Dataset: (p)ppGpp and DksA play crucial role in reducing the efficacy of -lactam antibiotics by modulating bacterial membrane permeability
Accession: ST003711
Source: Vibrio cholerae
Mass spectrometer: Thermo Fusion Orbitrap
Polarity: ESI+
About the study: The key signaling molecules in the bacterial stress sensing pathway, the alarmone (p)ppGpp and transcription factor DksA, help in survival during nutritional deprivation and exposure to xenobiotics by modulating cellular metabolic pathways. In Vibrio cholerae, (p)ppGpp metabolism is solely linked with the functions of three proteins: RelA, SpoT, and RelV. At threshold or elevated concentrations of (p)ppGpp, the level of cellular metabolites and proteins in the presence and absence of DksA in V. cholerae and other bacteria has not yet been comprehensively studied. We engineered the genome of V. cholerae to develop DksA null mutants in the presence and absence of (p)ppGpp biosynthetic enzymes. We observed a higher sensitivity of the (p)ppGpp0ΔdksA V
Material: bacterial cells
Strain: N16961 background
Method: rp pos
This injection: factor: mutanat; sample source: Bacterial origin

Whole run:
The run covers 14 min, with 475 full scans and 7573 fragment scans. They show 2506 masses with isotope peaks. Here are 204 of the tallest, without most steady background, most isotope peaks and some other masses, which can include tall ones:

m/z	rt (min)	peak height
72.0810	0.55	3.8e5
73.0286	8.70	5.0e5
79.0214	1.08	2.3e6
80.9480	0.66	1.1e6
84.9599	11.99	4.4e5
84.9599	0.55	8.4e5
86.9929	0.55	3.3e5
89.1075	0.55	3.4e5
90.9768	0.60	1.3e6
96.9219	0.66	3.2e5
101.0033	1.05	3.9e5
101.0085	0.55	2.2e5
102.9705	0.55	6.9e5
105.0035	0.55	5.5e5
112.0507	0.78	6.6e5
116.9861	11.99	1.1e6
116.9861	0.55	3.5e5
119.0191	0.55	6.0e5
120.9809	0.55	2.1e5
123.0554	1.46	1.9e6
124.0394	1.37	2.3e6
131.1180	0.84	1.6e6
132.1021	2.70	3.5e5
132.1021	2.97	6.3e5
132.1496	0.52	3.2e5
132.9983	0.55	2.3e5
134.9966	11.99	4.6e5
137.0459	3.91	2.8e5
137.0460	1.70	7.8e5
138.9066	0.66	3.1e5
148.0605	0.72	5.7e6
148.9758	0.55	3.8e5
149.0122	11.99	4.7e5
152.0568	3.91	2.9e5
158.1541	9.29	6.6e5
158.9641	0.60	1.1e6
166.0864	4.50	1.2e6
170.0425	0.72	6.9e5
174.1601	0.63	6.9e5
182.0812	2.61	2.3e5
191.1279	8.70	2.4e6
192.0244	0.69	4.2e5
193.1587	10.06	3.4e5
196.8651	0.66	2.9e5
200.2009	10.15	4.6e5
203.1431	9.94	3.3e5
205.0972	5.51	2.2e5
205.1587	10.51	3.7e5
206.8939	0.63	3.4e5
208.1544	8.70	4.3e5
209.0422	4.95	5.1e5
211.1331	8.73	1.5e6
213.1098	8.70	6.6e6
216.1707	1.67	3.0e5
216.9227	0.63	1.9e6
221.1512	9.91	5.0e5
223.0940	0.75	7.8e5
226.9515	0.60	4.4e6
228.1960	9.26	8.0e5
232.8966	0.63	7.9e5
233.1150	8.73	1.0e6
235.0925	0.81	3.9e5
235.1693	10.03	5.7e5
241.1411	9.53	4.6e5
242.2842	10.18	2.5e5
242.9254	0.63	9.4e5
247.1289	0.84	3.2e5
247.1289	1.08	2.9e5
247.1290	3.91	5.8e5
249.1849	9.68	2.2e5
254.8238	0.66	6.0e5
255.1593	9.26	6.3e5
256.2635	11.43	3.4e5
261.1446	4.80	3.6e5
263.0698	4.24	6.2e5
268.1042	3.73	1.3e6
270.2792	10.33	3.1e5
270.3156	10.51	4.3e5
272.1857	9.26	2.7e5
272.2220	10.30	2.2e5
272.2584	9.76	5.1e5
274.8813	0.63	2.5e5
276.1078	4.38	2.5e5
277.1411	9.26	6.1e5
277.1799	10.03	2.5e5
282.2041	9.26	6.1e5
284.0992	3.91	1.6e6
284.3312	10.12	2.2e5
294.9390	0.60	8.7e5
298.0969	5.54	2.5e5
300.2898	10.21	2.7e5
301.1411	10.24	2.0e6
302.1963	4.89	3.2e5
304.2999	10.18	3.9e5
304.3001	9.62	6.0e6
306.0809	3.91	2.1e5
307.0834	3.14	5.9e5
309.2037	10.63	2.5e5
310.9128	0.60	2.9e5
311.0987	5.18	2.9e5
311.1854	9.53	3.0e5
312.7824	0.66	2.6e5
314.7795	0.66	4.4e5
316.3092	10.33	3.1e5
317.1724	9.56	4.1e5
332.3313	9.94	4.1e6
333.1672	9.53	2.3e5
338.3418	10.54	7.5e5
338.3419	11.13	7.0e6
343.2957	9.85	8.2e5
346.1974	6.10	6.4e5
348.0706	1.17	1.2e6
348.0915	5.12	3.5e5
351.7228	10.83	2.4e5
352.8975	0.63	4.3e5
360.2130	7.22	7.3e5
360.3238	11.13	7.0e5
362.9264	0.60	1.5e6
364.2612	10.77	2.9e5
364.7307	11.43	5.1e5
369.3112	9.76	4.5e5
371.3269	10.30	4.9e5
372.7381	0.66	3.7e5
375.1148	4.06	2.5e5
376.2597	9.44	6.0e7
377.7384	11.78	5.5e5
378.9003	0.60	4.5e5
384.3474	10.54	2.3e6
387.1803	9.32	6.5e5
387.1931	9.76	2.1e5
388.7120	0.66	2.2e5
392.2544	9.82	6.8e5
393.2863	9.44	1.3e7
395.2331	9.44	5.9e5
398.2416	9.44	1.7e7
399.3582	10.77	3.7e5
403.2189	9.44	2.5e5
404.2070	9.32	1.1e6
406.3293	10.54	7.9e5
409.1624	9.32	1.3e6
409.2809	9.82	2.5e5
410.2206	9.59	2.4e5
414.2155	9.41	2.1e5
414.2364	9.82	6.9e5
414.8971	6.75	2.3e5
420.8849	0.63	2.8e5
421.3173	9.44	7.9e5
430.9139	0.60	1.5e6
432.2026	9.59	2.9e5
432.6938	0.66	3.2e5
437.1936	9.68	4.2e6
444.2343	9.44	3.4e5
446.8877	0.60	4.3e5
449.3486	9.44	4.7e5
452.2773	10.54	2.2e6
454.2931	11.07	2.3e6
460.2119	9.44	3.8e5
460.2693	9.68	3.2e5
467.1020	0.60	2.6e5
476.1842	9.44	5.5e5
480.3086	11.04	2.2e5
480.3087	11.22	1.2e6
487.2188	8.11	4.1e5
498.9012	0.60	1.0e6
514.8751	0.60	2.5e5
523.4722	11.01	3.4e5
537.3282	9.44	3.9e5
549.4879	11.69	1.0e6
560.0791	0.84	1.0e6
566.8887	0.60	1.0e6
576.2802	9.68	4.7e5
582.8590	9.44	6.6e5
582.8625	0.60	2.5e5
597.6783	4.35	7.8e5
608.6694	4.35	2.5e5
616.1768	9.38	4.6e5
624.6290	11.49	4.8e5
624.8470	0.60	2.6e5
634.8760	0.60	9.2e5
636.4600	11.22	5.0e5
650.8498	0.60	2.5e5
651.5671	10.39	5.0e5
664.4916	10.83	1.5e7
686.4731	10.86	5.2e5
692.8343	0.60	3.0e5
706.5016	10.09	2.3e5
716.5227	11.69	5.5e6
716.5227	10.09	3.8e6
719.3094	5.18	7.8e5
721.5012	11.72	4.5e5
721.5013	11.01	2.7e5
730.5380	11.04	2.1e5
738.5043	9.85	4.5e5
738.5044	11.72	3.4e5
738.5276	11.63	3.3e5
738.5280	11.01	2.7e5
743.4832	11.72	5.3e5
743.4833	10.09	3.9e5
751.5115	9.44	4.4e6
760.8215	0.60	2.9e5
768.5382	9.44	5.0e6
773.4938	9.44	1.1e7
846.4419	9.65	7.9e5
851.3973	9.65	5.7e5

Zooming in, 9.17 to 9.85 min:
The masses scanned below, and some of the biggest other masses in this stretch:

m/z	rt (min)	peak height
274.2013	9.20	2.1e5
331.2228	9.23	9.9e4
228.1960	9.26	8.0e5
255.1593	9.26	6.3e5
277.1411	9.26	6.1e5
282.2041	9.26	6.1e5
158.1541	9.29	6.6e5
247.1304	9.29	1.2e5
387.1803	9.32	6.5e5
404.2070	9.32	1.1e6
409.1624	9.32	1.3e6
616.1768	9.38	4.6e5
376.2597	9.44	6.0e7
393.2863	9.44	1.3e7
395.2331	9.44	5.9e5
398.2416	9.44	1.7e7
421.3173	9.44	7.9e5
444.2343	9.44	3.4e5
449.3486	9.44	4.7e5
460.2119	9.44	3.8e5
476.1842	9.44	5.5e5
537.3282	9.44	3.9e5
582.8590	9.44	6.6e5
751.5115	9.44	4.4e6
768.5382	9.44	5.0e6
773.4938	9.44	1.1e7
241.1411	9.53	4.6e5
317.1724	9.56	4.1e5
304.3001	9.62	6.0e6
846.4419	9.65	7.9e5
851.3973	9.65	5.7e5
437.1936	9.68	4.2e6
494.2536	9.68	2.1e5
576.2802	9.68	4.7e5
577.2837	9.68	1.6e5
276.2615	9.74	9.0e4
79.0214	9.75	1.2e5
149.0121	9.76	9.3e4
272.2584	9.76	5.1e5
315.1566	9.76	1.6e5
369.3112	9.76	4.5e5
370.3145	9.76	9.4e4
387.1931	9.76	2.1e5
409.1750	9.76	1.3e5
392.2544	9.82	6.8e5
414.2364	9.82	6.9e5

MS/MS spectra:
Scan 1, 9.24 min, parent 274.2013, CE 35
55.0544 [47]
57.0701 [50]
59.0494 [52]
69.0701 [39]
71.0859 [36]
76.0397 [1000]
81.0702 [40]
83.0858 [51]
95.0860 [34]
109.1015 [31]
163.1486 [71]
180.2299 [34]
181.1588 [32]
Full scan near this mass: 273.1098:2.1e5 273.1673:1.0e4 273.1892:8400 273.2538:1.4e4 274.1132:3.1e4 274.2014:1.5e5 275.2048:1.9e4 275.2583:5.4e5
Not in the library, but it fragments like 3-hydroxy-C12 homoserine lactone (CCCCCCCCCC(O)CC(=O)NC1CCOC1=O) offset by -26.0157 = -C2H2. So [M+H]+ of C14H27NO4. Likely change: C2H2 fewer. The link is tentative.
Peak assignments: 181.1588: C12H21O+ (loss of C2H7NO3) | 163.1486: C12H19+ | 109.1015: C8H13+ | 95.0860: C7H11+ | 83.0858: C6H11+ | 81.0702: C6H9+ | 76.0397: C2H6NO2+ | 71.0859: C5H11+ | 69.0701: C5H9+ | 57.0701: C4H9+ | 55.0544: C4H7+

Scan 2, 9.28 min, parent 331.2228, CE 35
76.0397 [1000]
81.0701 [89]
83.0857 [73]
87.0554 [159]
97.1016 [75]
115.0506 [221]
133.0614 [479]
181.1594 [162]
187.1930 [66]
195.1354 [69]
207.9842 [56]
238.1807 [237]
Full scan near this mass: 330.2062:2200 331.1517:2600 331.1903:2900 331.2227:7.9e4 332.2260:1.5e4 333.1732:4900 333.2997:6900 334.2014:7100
C16H31N2O5+; most likely C16H30N2O5 as [M+H]+. No structure assigned. (p = 0.96). Class: Carboxylic acids and derivatives.
Peak assignments: 238.1807: C14H24NO2+ (loss of C2H7NO3) | 195.1354: C7H19N2O4+ | 181.1594: C12H21O+ | 133.0614: C4H9N2O3+ | 115.0506: C4H7N2O2+ | 97.1016: C7H13+ | 87.0554: C3H7N2O+ | 83.0857: C6H11+ | 81.0701: C6H9+ | 76.0397: C2H6NO2+
Structure candidates for C16H30N2O5 [M+H]+, most likely first: CCCCCCCCCC(O)CC(=O)NCC(=O)NCC(=O)O (in silico): 0.20 | other: 0.80

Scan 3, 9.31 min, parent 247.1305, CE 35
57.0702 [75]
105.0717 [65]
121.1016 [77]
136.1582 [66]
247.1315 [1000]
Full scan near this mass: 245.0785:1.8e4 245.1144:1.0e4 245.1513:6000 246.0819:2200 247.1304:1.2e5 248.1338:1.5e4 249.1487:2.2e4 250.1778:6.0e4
The ion is C13H20NaO3+. This ion alone may not settle the call. (p = 0.96).
Peak assignments: 247.1315: precursor | 121.1016: C9H13+ | 57.0702: C4H9+

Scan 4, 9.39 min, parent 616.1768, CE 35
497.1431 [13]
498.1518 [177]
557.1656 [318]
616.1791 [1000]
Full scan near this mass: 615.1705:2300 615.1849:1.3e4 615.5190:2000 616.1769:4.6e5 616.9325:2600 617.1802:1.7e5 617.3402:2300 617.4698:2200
Candidate ion formulas, none certain: C40H26NO6+, score 0.09. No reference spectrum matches.

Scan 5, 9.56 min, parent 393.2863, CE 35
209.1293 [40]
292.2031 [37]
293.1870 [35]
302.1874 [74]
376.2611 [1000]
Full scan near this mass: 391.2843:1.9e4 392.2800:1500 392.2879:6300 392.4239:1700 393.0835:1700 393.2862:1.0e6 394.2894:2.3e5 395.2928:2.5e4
[M+NH4]+ of C21H33N3O3; best candidate, uncertain: CC(C)(C)C(=O)Nc1cc(NC(=O)C(C)(C)C)cc(NC(=O)C(C)(C)C)c1. (p = 0.66). Class: Benzene and substituted derivatives.
Peak assignments: 376.2611: C21H34N3O3+ (loss of NH3)
Structure candidates for C21H33N3O3 [M+NH4]+, most likely first: CC(C)(C)C(=O)Nc1cc(NC(=O)C(C)(C)C)cc(NC(=O)C(C)(C)C)c1: 0.66 | N-[3,5-bis(2-methylbutanoylamino)phenyl]-2-methylbutanamide, CCC(C)C(=O)Nc1cc(NC(=O)C(C)CC)cc(NC(=O)C(C)CC)c1: 0.05 | other: 0.29

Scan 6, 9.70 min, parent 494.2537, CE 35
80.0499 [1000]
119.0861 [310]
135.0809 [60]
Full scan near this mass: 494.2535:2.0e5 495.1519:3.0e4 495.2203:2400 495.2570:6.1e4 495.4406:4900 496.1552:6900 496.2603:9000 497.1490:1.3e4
The ion is best explained as C29H36NO6+.
Peak assignments: 135.0809: C9H11O+ | 119.0861: C9H11+ | 80.0499: C5H6N+

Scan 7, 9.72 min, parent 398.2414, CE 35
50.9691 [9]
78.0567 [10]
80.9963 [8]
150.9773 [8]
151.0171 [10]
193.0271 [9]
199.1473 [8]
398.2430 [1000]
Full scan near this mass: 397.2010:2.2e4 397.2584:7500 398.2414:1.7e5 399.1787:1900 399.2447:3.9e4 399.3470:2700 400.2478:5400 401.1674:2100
Comes out with scan 5, and together they fit one molecule, C21H33N3O3, as [M+NH4]+ there and [M+Na]+ here. So this ion is probably C21H33N3NaO3+.

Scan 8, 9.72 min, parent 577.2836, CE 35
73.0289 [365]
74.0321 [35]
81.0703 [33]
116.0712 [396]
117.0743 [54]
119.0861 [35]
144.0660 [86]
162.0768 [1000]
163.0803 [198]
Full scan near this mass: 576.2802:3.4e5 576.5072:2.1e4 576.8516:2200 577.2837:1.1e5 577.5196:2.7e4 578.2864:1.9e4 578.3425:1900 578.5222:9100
Low-mass fragments fit 162.0768 C6H12NO4+, 144.0660 C6H10NO3+, 116.0712 C5H10NO2+, 73.0289 C3H5O2+. No confident formula. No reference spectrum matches.

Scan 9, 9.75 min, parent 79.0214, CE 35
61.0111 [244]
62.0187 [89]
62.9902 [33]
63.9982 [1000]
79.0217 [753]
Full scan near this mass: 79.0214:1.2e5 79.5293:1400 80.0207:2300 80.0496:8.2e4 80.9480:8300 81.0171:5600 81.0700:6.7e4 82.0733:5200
Dimethyl sulfoxide, C[S+](C)[O-]; C2H6OS, [M+H]+. No standard was run. (p = 0.90).
Peak assignments: 79.0217: precursor | 61.0111: C2H5S+ (loss of H2O)
Structure candidates for C2H6OS [M+H]+, most likely first: Dimethyl sulfoxide, C[S+](C)[O-]: 0.90 | other: 0.10

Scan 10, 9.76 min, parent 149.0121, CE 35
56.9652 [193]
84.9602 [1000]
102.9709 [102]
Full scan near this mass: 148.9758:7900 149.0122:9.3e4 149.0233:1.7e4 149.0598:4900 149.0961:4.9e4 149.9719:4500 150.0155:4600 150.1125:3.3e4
Likely calcium adduct ion: CaC3H9O4+. (p = 0.96)

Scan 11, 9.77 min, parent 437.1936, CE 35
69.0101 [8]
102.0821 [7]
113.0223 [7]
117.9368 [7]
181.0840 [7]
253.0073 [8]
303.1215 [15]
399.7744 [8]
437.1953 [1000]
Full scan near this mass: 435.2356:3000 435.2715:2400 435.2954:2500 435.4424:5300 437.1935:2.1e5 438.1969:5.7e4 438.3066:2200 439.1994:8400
Ion formula probably C24H30NaO6+. This scan alone may not settle the call.

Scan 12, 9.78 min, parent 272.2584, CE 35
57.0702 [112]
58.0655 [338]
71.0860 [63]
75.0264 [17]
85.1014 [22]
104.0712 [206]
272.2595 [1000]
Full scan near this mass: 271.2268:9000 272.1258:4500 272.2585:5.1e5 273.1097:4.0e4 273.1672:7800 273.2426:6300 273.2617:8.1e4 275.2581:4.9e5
Likely 2-(Dodecyldimethylammonio)acetate, CCCCCCCCCCCC[N+](C)(C)CC(=O)[O-] or a close isomer (C16H33NO2, [M+H]+). (p = 0.82). Class: Carboxylic acids and derivatives.
Peak assignments: 272.2595: precursor | 104.0712: C4H10NO2+ | 85.1014: C6H13+ | 71.0860: C5H11+ | 58.0655: C3H8N+ | 57.0702: C4H9+

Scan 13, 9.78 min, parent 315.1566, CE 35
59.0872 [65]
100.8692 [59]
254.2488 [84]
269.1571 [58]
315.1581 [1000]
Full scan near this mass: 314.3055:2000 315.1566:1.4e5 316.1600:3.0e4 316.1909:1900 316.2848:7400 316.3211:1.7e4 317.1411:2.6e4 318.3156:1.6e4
The ion is C17H24NaO4+. This ion alone may not settle the call.

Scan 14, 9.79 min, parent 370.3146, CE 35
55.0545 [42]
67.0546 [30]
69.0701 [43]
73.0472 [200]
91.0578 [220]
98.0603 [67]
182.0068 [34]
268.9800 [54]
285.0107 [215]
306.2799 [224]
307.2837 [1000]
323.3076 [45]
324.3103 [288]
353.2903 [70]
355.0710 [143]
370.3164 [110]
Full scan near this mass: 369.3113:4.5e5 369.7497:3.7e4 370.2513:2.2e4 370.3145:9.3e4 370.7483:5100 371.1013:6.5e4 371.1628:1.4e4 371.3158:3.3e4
The ion is C21H41N2O3+. The selected precursor is its M+1 isotope peak.

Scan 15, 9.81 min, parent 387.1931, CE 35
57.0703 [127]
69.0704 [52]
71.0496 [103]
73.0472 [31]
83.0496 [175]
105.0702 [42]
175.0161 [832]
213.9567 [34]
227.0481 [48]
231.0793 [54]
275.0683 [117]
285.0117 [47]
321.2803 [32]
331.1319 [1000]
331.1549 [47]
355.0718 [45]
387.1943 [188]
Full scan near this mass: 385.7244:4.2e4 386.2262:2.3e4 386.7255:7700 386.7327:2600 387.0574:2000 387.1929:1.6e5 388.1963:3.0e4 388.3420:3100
Ion formula probably C21H27N2O5+.

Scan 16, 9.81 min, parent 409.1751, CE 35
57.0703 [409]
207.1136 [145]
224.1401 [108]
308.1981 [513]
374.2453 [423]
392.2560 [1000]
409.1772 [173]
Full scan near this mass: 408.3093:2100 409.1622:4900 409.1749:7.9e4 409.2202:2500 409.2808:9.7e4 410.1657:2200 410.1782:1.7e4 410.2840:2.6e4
Ion formula probably C21H26N2NaO5+. This ion alone may not settle the call. Some main peaks are unassigned, so the spectrum may be mixed. The spectrum may be mixed.

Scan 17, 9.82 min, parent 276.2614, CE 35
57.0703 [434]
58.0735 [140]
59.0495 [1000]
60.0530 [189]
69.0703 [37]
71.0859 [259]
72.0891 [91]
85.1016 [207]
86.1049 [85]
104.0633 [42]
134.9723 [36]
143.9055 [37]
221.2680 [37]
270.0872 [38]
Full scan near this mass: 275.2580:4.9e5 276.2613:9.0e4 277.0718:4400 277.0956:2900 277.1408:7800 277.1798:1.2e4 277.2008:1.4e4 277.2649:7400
C16H35O3+; most likely C16H34O3 as [M+H]+. No structure assigned. The selected precursor is its M+1 isotope peak. (p = 0.92)

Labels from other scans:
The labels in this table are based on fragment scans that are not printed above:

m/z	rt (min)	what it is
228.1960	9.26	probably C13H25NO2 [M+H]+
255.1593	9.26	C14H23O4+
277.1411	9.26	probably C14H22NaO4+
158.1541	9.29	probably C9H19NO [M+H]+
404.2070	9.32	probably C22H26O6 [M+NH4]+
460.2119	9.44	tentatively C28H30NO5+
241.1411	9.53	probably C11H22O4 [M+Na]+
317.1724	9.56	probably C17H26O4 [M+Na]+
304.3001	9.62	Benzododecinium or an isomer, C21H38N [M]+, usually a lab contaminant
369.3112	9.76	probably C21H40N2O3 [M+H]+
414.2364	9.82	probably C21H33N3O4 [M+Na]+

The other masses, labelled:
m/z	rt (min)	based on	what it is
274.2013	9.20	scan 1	probably C14H27NO4 [M+H]+
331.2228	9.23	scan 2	probably C16H30N2O5 [M+H]+
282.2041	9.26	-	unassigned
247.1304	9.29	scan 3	probably C13H20NaO3+
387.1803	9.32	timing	probably [M+H]+ of the molecule that gives 404.2070 (C22H26O6)
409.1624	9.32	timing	probably [M+Na]+ of the molecule that gives 404.2070 (C22H26O6)
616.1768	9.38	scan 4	unassigned
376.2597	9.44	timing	probably [M+H]+ of the molecule that gives 393.2863 (C21H33N3O3), usually a lab contaminant
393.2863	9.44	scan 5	tentatively CC(C)(C)C(=O)Nc1cc(NC(=O)C(C)(C)C)cc(NC(=O)C(C)(C)C)c1, C21H33N3O3 [M+NH4]+, usually a lab contaminant
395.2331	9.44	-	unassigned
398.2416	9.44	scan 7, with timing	probably [M+Na]+ of the molecule that gives 393.2863 (C21H33N3O3), usually a lab contaminant
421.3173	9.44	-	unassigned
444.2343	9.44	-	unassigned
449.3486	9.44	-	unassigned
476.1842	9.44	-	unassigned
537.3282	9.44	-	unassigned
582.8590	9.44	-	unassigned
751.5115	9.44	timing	probably [2M+H]+ of the molecule that gives 393.2863 (C21H33N3O3), usually a lab contaminant
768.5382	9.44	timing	probably [2M+NH4]+ of the molecule that gives 393.2863 (C21H33N3O3), usually a lab contaminant
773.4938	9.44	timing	probably [2M+Na]+ of the molecule that gives 393.2863 (C21H33N3O3), usually a lab contaminant
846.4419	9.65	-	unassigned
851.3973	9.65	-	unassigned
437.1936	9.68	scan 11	tentatively C24H30NaO6+
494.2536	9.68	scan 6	C29H36NO6+
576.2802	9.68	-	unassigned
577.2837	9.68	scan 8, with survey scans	probably an isotope peak of 576.2802
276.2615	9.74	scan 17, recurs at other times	perhaps an isotope peak of C16H35O3+ (perhaps background, or a peak's tail)
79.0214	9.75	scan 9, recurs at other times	Dimethyl sulfoxide, C2H6OS [M+H]+, usually a lab contaminant (perhaps background, or a peak's tail)
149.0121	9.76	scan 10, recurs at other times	probably a calcium adduct ion (perhaps background, or a peak's tail)
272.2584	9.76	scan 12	likely 2-(Dodecyldimethylammonio)acetate or an isomer, C16H33NO2 [M+H]+, usually a lab contaminant
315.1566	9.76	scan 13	probably C17H24NaO4+
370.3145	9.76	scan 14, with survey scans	probably an isotope peak of 369.3112
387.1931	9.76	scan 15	tentatively C21H27N2O5+
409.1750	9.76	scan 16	tentatively C21H26N2NaO5+ (the spectrum may be mixed)
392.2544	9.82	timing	probably [M+H]+ of the molecule that gives 414.2364 (C21H33N3O4)

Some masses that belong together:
- At 9.32 min, 3 masses probably come from one molecule, C22H26O6: 404.2070 [M+NH4]+, 387.1803 [M+H]+ and 409.1624 [M+Na]+.
- At 9.44 min, 6 masses probably come from one molecule, tentatively CC(C)(C)C(=O)Nc1cc(NC(=O)C(C)(C)C)cc(NC(=O)C(C)(C)C)c1 (C21H33N3O3), usually a lab contaminant: 393.2863 [M+NH4]+, 376.2597 [M+H]+, 398.2416 [M+Na]+, 751.5115 [2M+H]+, 773.4938 [2M+Na]+ and 768.5382 [2M+NH4]+.
- At 9.82 min, 2 masses probably come from one molecule, C21H33N3O4: 414.2364 [M+Na]+ and 392.2544 [M+H]+.